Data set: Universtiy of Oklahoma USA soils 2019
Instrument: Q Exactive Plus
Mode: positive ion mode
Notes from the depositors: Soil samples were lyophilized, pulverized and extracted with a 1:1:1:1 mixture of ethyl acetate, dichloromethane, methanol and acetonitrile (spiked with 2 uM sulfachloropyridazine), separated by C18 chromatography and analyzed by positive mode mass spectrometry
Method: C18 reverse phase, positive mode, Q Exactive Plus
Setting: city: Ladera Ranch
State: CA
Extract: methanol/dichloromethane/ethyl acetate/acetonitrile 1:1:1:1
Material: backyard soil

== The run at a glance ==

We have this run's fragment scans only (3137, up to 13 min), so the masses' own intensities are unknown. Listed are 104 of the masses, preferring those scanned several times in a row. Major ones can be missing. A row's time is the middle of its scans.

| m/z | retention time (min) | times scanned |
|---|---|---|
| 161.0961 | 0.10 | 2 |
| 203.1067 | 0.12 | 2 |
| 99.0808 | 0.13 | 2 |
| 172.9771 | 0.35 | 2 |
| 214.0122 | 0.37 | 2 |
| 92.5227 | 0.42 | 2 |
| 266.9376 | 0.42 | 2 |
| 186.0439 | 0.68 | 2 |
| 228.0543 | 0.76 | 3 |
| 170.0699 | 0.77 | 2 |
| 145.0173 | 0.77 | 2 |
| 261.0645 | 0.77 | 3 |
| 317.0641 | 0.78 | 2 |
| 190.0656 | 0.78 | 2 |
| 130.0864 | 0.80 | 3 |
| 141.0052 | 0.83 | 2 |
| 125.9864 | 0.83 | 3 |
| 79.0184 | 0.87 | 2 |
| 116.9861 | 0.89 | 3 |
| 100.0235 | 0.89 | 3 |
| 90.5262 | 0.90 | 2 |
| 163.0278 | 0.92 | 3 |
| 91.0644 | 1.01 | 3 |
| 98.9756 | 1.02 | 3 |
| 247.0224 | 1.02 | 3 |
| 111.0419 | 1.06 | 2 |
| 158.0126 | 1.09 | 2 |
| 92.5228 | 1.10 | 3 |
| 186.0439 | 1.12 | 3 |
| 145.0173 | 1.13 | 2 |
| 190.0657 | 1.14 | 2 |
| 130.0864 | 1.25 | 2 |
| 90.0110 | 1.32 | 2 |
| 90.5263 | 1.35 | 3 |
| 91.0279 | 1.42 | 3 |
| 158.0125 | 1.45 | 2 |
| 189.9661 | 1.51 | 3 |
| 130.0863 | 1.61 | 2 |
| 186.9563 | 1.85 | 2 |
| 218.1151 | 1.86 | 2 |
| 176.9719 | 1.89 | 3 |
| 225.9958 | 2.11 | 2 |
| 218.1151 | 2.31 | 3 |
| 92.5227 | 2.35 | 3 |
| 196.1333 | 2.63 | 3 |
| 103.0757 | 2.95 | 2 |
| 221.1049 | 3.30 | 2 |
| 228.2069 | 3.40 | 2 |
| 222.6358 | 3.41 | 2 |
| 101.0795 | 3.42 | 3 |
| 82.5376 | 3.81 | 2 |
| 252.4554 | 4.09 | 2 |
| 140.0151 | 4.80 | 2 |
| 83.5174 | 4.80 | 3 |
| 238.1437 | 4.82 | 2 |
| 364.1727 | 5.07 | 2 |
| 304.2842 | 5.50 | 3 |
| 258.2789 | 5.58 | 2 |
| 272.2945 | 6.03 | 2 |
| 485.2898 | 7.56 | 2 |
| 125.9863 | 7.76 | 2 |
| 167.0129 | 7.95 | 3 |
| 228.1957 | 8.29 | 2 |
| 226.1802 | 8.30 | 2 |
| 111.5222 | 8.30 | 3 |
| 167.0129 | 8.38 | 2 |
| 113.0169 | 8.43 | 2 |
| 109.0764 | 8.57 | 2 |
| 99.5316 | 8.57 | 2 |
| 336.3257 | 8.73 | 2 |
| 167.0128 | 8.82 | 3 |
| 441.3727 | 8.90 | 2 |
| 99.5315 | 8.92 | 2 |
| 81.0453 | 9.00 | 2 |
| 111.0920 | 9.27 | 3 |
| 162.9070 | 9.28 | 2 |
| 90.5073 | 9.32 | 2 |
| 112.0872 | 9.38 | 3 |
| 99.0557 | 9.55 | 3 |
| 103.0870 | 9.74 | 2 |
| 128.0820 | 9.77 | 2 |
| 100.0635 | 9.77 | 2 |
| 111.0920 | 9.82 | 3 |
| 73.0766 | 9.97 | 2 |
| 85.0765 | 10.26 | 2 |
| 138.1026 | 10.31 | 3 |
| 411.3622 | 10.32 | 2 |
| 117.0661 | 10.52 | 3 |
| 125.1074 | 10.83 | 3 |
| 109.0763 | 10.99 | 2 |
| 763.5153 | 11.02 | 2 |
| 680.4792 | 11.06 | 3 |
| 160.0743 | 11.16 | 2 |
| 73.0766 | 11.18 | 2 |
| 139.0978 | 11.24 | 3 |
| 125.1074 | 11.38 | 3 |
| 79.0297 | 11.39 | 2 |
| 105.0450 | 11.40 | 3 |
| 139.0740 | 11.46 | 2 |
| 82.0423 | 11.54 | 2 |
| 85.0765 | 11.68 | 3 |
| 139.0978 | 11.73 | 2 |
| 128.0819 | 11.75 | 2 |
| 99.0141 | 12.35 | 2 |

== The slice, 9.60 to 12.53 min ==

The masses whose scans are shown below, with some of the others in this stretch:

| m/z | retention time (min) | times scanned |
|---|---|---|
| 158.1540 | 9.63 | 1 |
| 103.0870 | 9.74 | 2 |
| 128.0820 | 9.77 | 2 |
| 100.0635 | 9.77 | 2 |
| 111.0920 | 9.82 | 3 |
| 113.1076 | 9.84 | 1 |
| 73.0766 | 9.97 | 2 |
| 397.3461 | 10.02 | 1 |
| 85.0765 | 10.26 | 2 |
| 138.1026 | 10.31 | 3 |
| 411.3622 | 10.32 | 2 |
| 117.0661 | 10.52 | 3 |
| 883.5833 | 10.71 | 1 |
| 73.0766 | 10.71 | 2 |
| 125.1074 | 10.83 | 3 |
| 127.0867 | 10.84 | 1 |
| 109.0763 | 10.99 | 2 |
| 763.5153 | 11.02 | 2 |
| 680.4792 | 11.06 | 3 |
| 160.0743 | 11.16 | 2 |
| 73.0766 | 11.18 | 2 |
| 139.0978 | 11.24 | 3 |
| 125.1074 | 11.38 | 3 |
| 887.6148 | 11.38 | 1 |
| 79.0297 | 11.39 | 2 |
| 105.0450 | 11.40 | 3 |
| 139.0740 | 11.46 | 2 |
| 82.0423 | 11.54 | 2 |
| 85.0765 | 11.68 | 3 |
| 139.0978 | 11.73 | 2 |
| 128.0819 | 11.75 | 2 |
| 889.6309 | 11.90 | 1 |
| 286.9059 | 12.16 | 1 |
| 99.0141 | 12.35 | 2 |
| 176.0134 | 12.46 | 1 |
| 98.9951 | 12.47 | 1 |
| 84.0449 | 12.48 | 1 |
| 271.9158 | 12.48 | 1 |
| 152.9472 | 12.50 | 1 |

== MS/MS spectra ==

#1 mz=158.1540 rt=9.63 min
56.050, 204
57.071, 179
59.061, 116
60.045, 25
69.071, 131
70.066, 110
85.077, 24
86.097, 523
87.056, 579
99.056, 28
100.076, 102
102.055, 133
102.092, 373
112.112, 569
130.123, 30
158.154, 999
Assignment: C9H20NO+; most likely C9H19NO as [M+H]+. No structure assigned. Estimated probability 0.91.
Fragment ions:
m/z 56.050 C3H6N+
m/z 57.071 C4H9+
m/z 60.045 C2H6NO+ (C7H14 lost)
m/z 69.071 C5H9+ (C4H11NO lost)
m/z 70.066 C4H8N+ (C5H12O lost)
m/z 86.097 C5H12N+ (C4H8O lost)
m/z 100.076 C5H10NO+ (C4H10 lost)
m/z 102.092 C5H12NO+ (C4H8 lost)
m/z 112.112 C7H14N+ (C2H6O lost)
m/z 130.123 C7H16NO+ (C2H4 lost)
m/z 158.154 C9H20NO+ precursor

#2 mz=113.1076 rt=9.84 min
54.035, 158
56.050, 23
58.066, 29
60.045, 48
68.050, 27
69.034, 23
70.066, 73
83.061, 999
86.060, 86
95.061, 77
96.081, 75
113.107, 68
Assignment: C6H13N2+; most likely C6H12N2 as [M+H]+. No structure assigned. Estimated probability 0.86.
Fragment ions:
m/z 54.035 C3H4N+ (C3H9N lost)
m/z 70.066 C4H8N+ (C2H5N lost)
m/z 83.061 C4H7N2+ (C2H6 lost)
m/z 96.081 C6H10N+ (NH3 lost)
m/z 113.107 C6H13N2+ precursor

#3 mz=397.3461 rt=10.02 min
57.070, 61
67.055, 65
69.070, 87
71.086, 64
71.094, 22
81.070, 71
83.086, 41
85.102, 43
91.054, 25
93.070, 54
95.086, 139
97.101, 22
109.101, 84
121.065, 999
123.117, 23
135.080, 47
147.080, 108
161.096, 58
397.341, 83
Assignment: C28H45O+; most likely C28H44O as [M+H]+. No structure assigned. Estimated probability 0.75.
Ranked candidates for C28H44O [M+H]+:
CC(C)C(C)CCC(C)C1CCC2C3CCC4=CC(=O)C=CC4(C)C3CCC12C (in silico), p=10%
CCC(CCC(C)C1CCC2C1CCC1C2CCC2=CC(=O)C=CC21C)C(C)C, p=6%
something else, p=84%
Fragment ions:
m/z 57.070 C4H9+
m/z 67.055 C5H7+
m/z 69.070 C5H9+
m/z 71.086 C5H11+
m/z 81.070 C6H9+
m/z 83.086 C6H11+
m/z 85.102 C6H13+
m/z 93.070 C7H9+
m/z 95.086 C7H11+
m/z 109.101 C8H13+
m/z 121.065 C8H9O+
m/z 135.080 C9H11O+
m/z 147.080 C10H11O+
m/z 161.096 C11H13O+

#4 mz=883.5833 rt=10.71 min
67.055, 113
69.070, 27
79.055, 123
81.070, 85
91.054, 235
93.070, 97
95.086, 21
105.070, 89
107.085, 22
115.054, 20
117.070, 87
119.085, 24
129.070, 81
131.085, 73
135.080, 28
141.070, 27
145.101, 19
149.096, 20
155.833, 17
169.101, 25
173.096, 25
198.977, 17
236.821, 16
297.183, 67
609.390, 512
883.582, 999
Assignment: Small ions: 141.070 C11H9+, 131.085 C10H11+, 129.070 C10H9+, 117.070 C9H9+, 105.070 C8H9+, 93.070 C7H9+, 91.054 C7H7+, 81.070 C6H9+, 79.055 C6H7+, 69.070 C5H9+, 67.055 C5H7+. Commonly read as 91.054 (benzyl or tropylium), though other structures fit. No formula scored well. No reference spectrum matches.

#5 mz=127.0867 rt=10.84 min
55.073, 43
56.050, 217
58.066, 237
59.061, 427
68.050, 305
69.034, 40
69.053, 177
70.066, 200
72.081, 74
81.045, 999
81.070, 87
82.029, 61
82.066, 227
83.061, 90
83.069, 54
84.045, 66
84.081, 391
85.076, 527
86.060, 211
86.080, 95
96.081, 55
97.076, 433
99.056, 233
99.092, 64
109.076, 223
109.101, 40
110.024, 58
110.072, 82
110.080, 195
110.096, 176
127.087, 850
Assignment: C6H11N2O+; most likely C6H10N2O as [M+H]+. No structure assigned. Estimated probability 0.84.
Fragment ions:
m/z 56.050 C3H6N+ (C3H5NO lost)
m/z 58.066 C3H8N+ (C3H3NO lost)
m/z 59.061 C2H7N2+ (C4H4O lost)
m/z 68.050 C4H6N+ (C2H5NO lost)
m/z 70.066 C4H8N+ (C2H3NO lost)
m/z 72.081 C4H10N+ (C2HNO lost)
m/z 81.045 C4H5N2+ (C2H6O lost)
m/z 82.029 C4H4NO+ (C2H7N lost)
m/z 82.066 C5H8N+ (CH3NO lost)
m/z 83.061 C4H7N2+ (C2H4O lost)
m/z 84.045 C4H6NO+ (C2H5N lost)
m/z 84.081 C5H10N+ (HNCO lost)
m/z 85.076 C4H9N2+ (C2H2O lost)
m/z 86.060 C4H8NO+ (C2H3N lost)
m/z 97.076 C5H9N2+ (CH2O lost)
m/z 99.056 C4H7N2O+ (C2H4 lost)
m/z 99.092 C5H11N2+ (CO lost)
m/z 109.076 C6H9N2+ (H2O lost)
m/z 127.087 C6H11N2O+ precursor

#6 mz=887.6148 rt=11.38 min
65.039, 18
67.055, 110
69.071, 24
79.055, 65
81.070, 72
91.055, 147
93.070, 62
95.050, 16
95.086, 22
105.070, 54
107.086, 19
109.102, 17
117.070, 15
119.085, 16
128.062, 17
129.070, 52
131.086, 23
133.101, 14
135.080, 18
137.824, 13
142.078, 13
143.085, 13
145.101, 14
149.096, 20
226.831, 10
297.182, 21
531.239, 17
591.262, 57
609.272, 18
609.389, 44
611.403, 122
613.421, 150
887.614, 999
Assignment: Small ions: 145.101 C11H13+, 143.085 C11H11+, 133.101 C10H13+, 131.086 C10H11+, 129.070 C10H9+, 119.085 C9H11+, 117.070 C9H9+, 109.102 C8H13+, 107.086 C8H11+, 105.070 C8H9+, 95.086 C7H11+, 95.050 C6H7O+, 93.070 C7H9+, 91.055 C7H7+, 81.070 C6H9+, 79.055 C6H7+, 69.071 C5H9+, 67.055 C5H7+, 65.039 C5H5+. Commonly read as 91.055 (benzyl or tropylium), though other structures fit. No formula scored well. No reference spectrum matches.

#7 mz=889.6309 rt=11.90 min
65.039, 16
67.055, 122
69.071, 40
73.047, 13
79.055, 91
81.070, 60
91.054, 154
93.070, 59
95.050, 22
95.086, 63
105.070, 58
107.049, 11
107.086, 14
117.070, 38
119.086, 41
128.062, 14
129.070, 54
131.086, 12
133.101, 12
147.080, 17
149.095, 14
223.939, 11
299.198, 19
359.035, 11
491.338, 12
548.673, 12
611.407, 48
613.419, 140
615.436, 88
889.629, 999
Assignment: Small ions: 133.101 C10H13+, 131.086 C10H11+, 129.070 C10H9+, 119.086 C9H11+, 117.070 C9H9+, 107.086 C8H11+, 105.070 C8H9+, 95.086 C7H11+, 95.050 C6H7O+, 93.070 C7H9+, 91.054 C7H7+, 81.070 C6H9+, 79.055 C6H7+, 69.071 C5H9+, 67.055 C5H7+, 65.039 C5H5+. Commonly read as 91.054 (benzyl or tropylium), though other structures fit. No formula scored well. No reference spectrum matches.

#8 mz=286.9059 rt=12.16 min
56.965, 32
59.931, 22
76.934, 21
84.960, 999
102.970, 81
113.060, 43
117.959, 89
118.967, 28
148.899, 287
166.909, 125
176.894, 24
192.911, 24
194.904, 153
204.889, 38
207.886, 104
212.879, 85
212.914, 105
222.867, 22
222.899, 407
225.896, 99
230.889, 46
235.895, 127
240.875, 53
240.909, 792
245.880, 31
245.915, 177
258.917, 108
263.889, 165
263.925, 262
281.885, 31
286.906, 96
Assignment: Reads as inorganic or metal-containing ion. Estimated probability 0.80.

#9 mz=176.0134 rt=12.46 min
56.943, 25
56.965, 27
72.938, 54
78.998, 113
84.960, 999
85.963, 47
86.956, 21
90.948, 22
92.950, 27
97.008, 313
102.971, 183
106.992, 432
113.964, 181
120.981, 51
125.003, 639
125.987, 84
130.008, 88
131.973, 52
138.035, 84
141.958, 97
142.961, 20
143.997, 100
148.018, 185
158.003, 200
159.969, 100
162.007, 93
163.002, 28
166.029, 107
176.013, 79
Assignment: Likely calcium adduct ion: CaC6H6N3O+. Estimated probability 0.90.

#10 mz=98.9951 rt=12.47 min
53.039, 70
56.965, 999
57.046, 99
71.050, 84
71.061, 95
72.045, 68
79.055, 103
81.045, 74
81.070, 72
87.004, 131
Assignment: No formula scored well. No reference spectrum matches.

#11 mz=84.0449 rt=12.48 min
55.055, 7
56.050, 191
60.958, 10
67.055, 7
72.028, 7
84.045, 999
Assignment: C4H6NO+; most likely C4H5NO as [M+H]+. No structure assigned. Estimated probability 0.80.
Fragment ions:
m/z 56.050 C3H6N+ (CO lost)
m/z 84.045 C4H6NO+ precursor

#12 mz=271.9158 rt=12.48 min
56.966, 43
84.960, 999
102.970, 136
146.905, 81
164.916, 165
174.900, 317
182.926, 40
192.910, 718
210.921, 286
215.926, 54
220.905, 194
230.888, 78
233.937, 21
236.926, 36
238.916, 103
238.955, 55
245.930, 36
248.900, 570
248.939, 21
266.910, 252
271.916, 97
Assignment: Reads as inorganic or metal-containing ion. Estimated probability 0.80.

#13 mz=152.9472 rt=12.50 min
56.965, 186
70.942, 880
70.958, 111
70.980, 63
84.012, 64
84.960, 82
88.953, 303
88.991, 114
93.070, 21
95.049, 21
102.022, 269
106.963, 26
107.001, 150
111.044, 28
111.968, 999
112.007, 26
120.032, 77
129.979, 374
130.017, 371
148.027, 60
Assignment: Reads as inorganic or metal-containing ion. This scan alone may not settle the call. Estimated probability 0.78.

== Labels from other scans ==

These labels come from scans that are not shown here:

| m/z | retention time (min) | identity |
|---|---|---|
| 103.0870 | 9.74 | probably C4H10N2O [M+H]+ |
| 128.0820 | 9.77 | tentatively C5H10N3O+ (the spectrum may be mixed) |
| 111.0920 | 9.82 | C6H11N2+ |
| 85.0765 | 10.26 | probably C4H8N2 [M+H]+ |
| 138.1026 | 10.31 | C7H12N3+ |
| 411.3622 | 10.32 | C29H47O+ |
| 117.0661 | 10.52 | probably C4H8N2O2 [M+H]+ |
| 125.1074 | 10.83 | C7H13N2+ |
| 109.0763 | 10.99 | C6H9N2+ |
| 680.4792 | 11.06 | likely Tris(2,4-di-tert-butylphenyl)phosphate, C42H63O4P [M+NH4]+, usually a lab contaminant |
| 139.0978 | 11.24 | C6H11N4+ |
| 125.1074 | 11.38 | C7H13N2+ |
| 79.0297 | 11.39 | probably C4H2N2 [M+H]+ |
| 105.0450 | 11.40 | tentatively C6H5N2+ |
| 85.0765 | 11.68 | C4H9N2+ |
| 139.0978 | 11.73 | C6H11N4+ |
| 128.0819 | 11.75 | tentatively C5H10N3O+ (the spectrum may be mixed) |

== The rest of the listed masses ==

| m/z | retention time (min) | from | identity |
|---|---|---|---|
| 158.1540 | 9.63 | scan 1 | probably C9H19NO [M+H]+ |
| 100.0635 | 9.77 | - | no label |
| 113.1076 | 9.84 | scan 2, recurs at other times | probably C6H12N2 [M+H]+ (perhaps background, or a peak's tail) |
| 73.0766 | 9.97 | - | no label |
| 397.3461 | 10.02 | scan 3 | probably C28H44O [M+H]+ |
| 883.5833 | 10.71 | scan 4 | no label |
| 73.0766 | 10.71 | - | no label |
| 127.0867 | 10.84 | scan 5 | probably C6H10N2O [M+H]+ |
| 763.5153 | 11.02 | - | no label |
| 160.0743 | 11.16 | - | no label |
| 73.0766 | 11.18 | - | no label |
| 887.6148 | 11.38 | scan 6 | no label |
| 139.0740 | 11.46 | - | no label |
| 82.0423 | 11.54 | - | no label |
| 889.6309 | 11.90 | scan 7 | no label |
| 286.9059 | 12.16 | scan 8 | probably an inorganic or metal-containing ion |
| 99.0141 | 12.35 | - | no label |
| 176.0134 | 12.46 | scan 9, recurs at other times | probably a calcium adduct ion (perhaps background, or a peak's tail) |
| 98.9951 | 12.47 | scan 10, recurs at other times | no label (perhaps background, or a peak's tail) |
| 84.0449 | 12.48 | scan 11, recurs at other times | probably C4H5NO [M+H]+ (perhaps background, or a peak's tail) |
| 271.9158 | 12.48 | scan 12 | probably an inorganic or metal-containing ion |
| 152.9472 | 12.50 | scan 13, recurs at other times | probably an inorganic or metal-containing ion (perhaps background, or a peak's tail) |